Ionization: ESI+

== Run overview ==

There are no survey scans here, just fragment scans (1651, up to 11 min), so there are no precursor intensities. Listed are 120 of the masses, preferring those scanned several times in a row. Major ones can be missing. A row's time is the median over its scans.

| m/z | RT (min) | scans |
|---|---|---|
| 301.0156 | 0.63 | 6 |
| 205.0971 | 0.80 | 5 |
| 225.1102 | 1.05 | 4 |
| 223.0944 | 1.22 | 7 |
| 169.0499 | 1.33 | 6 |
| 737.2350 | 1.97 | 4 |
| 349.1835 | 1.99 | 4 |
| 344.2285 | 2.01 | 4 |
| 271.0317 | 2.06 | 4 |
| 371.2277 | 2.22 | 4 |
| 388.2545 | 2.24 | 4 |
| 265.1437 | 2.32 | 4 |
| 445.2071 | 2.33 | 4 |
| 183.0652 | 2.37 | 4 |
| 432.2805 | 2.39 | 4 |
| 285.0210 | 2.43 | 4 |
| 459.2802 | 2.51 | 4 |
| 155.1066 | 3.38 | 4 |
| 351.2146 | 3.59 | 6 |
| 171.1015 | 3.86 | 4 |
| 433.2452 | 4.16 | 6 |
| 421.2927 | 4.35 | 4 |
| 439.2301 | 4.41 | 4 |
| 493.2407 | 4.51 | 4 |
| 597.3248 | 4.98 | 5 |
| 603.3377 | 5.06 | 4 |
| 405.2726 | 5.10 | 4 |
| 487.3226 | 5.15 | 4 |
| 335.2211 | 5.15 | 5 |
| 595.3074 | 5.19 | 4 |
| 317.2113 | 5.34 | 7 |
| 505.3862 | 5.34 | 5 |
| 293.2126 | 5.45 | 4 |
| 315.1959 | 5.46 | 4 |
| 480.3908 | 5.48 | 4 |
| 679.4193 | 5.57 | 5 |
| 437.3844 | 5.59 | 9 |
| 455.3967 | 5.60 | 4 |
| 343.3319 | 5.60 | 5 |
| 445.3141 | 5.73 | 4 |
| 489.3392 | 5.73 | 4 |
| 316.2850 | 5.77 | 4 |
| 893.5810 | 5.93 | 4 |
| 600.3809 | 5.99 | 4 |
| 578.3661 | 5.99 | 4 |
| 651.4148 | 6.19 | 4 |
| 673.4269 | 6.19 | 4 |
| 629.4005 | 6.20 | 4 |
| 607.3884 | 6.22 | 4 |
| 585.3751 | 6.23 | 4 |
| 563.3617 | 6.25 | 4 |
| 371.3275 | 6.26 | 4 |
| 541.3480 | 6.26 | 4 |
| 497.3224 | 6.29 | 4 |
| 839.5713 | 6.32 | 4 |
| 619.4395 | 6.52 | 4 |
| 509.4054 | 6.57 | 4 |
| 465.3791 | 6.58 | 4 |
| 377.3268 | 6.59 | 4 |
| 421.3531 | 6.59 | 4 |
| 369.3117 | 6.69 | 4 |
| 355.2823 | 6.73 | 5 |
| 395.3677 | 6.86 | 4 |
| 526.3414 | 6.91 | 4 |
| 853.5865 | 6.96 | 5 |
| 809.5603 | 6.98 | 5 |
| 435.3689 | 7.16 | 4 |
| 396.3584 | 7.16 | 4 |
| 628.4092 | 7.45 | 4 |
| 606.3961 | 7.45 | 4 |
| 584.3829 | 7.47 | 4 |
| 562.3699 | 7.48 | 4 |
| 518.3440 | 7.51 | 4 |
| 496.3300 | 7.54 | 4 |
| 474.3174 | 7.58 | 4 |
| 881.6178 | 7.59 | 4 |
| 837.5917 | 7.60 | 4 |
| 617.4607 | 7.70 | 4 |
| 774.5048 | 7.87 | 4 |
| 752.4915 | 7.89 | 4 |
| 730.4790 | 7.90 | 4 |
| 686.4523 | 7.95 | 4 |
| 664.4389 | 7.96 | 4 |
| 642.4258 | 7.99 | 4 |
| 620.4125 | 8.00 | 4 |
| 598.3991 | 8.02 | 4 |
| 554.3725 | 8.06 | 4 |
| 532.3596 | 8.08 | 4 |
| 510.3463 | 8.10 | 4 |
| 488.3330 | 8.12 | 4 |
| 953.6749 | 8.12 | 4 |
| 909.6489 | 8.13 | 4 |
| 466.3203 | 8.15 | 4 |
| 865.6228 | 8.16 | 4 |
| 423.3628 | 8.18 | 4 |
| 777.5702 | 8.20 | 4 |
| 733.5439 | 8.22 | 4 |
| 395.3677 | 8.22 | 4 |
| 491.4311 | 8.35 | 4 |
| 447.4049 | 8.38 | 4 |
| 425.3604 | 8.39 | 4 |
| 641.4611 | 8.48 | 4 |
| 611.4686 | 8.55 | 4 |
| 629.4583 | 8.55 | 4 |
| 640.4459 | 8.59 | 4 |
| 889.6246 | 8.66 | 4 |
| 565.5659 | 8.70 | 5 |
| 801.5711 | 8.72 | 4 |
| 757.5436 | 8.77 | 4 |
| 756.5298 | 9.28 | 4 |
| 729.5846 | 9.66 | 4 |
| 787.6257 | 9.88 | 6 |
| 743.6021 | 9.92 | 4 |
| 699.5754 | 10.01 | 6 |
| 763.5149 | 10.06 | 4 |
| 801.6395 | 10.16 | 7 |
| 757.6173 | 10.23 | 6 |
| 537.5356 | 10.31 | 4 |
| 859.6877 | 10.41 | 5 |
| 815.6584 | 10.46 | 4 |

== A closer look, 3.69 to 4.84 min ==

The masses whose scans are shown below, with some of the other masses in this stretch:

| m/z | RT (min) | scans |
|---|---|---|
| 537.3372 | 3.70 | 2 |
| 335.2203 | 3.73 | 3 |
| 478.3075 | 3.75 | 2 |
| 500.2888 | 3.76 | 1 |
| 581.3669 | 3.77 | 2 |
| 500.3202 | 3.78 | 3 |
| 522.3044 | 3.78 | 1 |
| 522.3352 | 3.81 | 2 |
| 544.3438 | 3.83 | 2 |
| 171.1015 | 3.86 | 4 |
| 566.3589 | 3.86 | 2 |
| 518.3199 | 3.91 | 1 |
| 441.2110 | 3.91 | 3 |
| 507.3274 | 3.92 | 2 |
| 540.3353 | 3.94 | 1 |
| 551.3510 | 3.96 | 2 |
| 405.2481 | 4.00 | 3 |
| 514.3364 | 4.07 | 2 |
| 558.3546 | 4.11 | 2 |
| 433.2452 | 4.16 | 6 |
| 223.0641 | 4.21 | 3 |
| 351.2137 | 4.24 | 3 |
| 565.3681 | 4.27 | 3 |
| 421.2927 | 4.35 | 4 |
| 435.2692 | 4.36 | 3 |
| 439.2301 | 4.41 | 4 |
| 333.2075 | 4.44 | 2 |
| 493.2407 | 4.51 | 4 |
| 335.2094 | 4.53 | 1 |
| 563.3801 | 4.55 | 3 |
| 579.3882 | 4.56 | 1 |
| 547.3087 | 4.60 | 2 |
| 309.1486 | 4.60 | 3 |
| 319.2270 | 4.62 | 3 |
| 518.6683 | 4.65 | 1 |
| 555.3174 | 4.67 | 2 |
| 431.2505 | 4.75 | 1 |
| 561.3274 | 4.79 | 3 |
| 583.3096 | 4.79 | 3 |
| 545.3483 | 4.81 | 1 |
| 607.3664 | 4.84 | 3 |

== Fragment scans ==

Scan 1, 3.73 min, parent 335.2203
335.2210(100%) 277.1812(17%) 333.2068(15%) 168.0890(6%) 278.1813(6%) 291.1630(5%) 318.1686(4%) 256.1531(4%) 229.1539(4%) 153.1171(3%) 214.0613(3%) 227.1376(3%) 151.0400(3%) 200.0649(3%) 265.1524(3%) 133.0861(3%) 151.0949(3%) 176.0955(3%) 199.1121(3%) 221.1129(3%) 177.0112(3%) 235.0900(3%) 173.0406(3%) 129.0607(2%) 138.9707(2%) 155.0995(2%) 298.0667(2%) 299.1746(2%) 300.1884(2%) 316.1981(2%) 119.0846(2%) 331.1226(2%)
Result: Composition C20H31O4+; not identified further. A better scan would help confirm this.

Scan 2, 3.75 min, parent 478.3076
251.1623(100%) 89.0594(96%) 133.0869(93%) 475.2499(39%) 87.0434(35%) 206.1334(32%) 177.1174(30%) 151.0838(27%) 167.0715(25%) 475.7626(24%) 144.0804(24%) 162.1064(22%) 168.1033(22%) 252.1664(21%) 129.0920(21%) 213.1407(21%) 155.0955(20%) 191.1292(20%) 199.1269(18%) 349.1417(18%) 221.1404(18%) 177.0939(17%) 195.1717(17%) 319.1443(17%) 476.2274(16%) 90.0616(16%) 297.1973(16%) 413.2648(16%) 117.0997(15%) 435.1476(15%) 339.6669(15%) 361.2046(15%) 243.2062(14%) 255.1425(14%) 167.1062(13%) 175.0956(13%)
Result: Fragments with one fitting formula: 144.0804 C10H10N+, 89.0594 C4H9O2+, 87.0434 C4H7O2+. Possible markers: 89.0594 (polyethylene glycol unit).

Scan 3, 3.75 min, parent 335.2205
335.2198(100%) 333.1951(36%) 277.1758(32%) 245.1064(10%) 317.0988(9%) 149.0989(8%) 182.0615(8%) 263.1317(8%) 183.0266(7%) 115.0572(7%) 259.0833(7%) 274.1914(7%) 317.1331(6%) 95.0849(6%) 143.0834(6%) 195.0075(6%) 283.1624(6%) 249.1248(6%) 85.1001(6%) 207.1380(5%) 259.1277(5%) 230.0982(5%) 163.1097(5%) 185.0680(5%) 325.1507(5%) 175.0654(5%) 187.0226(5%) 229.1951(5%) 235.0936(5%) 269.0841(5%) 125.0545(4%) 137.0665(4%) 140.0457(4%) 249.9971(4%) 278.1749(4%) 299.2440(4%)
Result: Best ion formula, uncertain: C20H31O4+. A better scan would help confirm this.

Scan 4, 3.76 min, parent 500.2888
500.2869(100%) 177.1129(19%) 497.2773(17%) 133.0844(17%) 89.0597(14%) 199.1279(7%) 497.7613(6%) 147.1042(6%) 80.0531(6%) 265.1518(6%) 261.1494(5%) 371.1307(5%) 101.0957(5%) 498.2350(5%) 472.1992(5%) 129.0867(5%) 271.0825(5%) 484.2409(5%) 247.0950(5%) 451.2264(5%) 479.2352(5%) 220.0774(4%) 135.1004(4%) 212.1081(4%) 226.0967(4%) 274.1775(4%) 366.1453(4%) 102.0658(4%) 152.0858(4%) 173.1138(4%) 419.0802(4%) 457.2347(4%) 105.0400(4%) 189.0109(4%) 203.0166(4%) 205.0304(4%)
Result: Fragments with one fitting formula: 102.0658 C3H8N3O+, 101.0957 C6H13O+, 89.0597 C4H9O2+. Possible markers: 89.0597 (polyethylene glycol unit).

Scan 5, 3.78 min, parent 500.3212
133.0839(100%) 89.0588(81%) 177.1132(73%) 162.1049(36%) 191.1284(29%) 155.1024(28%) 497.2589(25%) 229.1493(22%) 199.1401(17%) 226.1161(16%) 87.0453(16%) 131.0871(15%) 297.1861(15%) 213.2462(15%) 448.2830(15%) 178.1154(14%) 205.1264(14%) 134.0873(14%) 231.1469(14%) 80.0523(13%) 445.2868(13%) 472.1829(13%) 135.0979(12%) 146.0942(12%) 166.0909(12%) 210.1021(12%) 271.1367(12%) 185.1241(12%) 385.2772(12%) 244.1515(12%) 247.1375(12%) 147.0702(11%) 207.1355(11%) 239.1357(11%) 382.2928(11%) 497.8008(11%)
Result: Best ion formula, uncertain: C26H46NO8+. A better scan would help confirm this.

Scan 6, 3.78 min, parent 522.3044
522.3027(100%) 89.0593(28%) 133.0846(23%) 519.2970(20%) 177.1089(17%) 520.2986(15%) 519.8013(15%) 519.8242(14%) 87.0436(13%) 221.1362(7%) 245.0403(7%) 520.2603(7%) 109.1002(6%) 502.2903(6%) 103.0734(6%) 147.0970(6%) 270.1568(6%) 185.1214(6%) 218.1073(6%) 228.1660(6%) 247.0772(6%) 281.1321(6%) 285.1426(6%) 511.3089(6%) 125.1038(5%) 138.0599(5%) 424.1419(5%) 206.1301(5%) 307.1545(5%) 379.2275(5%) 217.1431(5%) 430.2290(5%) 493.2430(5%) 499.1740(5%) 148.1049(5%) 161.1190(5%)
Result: Best ion formula, uncertain: C26H45NNaO8+. Another ion of the same compound would help confirm this.

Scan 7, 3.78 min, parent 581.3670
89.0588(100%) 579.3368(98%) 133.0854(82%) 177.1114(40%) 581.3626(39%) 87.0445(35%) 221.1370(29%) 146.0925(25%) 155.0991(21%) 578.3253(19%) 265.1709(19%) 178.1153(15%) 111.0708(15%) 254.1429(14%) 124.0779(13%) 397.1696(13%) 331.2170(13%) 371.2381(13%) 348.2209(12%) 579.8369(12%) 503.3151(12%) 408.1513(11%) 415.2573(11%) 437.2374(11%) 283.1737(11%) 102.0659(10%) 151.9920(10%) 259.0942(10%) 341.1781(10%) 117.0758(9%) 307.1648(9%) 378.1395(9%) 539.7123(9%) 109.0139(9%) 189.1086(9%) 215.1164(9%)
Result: Best ion formula, uncertain: C32H53O9+.

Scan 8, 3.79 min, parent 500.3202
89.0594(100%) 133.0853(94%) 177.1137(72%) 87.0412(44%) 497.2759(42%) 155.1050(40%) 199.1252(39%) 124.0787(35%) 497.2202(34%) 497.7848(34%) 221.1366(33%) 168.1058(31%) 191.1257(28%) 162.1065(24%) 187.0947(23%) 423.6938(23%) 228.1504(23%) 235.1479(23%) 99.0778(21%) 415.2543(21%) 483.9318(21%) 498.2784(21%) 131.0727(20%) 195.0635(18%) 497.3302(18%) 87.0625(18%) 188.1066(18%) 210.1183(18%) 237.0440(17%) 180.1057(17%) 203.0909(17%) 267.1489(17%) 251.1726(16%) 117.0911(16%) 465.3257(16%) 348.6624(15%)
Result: Best ion formula, uncertain: C26H46NO8+. A better scan would help confirm this.

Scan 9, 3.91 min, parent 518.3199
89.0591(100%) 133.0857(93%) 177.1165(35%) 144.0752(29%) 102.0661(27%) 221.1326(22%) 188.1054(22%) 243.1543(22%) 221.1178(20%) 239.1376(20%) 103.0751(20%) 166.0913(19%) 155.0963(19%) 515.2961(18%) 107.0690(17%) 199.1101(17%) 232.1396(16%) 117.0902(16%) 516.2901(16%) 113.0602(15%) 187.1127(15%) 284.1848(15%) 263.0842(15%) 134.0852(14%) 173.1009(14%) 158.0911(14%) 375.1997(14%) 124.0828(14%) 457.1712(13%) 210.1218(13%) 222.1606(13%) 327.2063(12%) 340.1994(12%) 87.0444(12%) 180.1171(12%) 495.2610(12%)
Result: Fragments with one fitting formula: 113.0602 C6H9O2+, 103.0751 C5H11O2+, 102.0661 C3H8N3O+, 89.0591 C4H9O2+, 87.0444 C4H7O2+. Possible markers: 89.0591 (polyethylene glycol unit).

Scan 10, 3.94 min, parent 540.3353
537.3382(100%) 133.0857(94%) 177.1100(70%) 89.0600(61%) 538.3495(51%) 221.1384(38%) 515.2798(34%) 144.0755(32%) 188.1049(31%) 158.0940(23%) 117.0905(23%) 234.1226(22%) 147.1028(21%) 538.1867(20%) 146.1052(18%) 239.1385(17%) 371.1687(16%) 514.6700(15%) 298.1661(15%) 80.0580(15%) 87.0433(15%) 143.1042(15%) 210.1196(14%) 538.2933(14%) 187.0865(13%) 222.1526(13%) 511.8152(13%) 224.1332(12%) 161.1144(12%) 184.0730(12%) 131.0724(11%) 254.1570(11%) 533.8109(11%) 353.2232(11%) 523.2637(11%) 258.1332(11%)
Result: Fragments with one fitting formula: 89.0600 C4H9O2+, 87.0433 C4H7O2+. Possible markers: 89.0600 (polyethylene glycol unit).

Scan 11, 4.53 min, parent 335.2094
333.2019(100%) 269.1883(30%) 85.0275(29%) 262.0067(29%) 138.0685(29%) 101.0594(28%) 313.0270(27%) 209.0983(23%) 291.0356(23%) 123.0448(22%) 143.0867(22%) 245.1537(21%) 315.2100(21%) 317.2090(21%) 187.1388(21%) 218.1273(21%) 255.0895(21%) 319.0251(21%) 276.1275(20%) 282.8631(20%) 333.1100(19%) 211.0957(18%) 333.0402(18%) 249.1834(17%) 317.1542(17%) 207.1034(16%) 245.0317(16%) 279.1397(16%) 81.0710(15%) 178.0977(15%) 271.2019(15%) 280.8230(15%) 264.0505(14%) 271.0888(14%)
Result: Fragments with one fitting formula: 101.0594 C5H9O2+, 85.0275 C4H5O2+.

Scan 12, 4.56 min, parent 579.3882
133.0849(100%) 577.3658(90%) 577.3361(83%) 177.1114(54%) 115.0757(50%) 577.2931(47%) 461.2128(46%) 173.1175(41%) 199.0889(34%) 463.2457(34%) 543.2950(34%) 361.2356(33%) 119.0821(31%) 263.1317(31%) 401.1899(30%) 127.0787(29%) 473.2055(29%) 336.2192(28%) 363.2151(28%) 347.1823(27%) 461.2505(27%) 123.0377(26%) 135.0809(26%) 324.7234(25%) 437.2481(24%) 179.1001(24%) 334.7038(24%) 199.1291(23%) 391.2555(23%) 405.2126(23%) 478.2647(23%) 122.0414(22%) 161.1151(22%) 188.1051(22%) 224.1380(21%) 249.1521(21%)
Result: Best ion formula, uncertain: C33H55O8+.

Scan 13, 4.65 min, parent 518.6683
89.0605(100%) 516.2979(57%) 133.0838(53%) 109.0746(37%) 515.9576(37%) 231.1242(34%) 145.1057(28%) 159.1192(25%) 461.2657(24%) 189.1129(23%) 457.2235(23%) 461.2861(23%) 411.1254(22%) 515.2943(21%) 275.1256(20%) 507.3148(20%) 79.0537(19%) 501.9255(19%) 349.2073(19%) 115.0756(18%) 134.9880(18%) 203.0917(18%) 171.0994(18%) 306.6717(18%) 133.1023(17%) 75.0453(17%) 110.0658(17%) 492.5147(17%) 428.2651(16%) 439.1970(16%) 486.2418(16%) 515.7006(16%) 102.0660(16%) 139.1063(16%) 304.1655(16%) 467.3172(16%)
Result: Fragments with one fitting formula: 115.0756 C6H11O2+, 102.0660 C3H8N3O+, 79.0537 C6H7+.

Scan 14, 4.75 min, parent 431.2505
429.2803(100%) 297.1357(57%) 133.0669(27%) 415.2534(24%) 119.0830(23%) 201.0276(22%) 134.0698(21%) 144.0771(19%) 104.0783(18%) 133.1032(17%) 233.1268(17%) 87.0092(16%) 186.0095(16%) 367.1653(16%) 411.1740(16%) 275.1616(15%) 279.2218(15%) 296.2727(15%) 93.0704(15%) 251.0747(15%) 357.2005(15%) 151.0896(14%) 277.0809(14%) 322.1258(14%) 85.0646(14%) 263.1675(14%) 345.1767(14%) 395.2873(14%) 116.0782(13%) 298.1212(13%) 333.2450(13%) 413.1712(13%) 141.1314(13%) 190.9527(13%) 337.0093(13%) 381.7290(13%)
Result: Fragments with one fitting formula: 93.0704 C7H9+, 85.0646 C5H9O+.

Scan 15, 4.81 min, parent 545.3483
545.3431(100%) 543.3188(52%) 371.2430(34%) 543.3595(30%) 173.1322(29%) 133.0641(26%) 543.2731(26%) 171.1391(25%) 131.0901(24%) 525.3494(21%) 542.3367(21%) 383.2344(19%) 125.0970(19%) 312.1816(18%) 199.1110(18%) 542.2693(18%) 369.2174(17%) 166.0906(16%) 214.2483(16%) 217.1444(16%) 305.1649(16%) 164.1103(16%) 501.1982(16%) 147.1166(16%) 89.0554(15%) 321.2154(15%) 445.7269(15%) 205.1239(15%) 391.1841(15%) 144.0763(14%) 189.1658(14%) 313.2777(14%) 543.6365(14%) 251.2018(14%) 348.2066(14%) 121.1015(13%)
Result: Fragments with one fitting formula: 173.1322 C13H17+, 147.1166 C11H15+, 144.0763 C5H10N3O2+, 121.1015 C9H13+.

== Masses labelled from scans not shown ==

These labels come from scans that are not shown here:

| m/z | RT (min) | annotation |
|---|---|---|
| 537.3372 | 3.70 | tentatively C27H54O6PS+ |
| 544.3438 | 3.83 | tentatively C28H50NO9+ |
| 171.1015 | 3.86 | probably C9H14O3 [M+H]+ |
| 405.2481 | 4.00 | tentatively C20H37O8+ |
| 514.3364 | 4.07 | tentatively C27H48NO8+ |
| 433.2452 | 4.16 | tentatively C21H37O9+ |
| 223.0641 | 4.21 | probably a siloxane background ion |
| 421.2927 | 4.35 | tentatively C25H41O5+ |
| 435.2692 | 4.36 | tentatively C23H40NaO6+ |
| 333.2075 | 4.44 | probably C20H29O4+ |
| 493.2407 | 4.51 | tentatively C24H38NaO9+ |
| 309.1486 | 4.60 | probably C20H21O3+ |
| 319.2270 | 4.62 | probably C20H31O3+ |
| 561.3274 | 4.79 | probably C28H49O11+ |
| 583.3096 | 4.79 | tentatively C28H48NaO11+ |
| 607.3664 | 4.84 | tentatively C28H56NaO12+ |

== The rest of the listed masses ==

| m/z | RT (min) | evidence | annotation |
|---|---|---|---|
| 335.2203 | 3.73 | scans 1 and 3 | probably C20H31O4+ |
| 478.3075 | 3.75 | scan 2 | unassigned |
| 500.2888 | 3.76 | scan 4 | unassigned |
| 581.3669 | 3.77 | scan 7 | tentatively C32H53O9+ |
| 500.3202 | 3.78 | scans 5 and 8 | tentatively C26H46NO8+ |
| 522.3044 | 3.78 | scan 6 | tentatively C26H45NNaO8+ |
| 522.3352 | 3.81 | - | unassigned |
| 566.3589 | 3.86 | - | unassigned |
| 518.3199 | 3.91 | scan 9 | unassigned |
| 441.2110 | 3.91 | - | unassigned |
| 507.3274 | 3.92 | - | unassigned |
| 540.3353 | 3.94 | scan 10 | unassigned |
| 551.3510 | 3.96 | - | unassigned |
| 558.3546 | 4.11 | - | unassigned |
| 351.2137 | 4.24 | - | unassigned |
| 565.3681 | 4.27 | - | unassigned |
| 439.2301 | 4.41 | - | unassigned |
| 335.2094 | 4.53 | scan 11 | unassigned |
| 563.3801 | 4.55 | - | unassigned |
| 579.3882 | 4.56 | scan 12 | tentatively C33H55O8+ |
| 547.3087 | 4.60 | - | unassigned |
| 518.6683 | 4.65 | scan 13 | unassigned |
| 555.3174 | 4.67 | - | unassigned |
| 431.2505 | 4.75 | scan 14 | unassigned |
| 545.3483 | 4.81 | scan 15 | unassigned |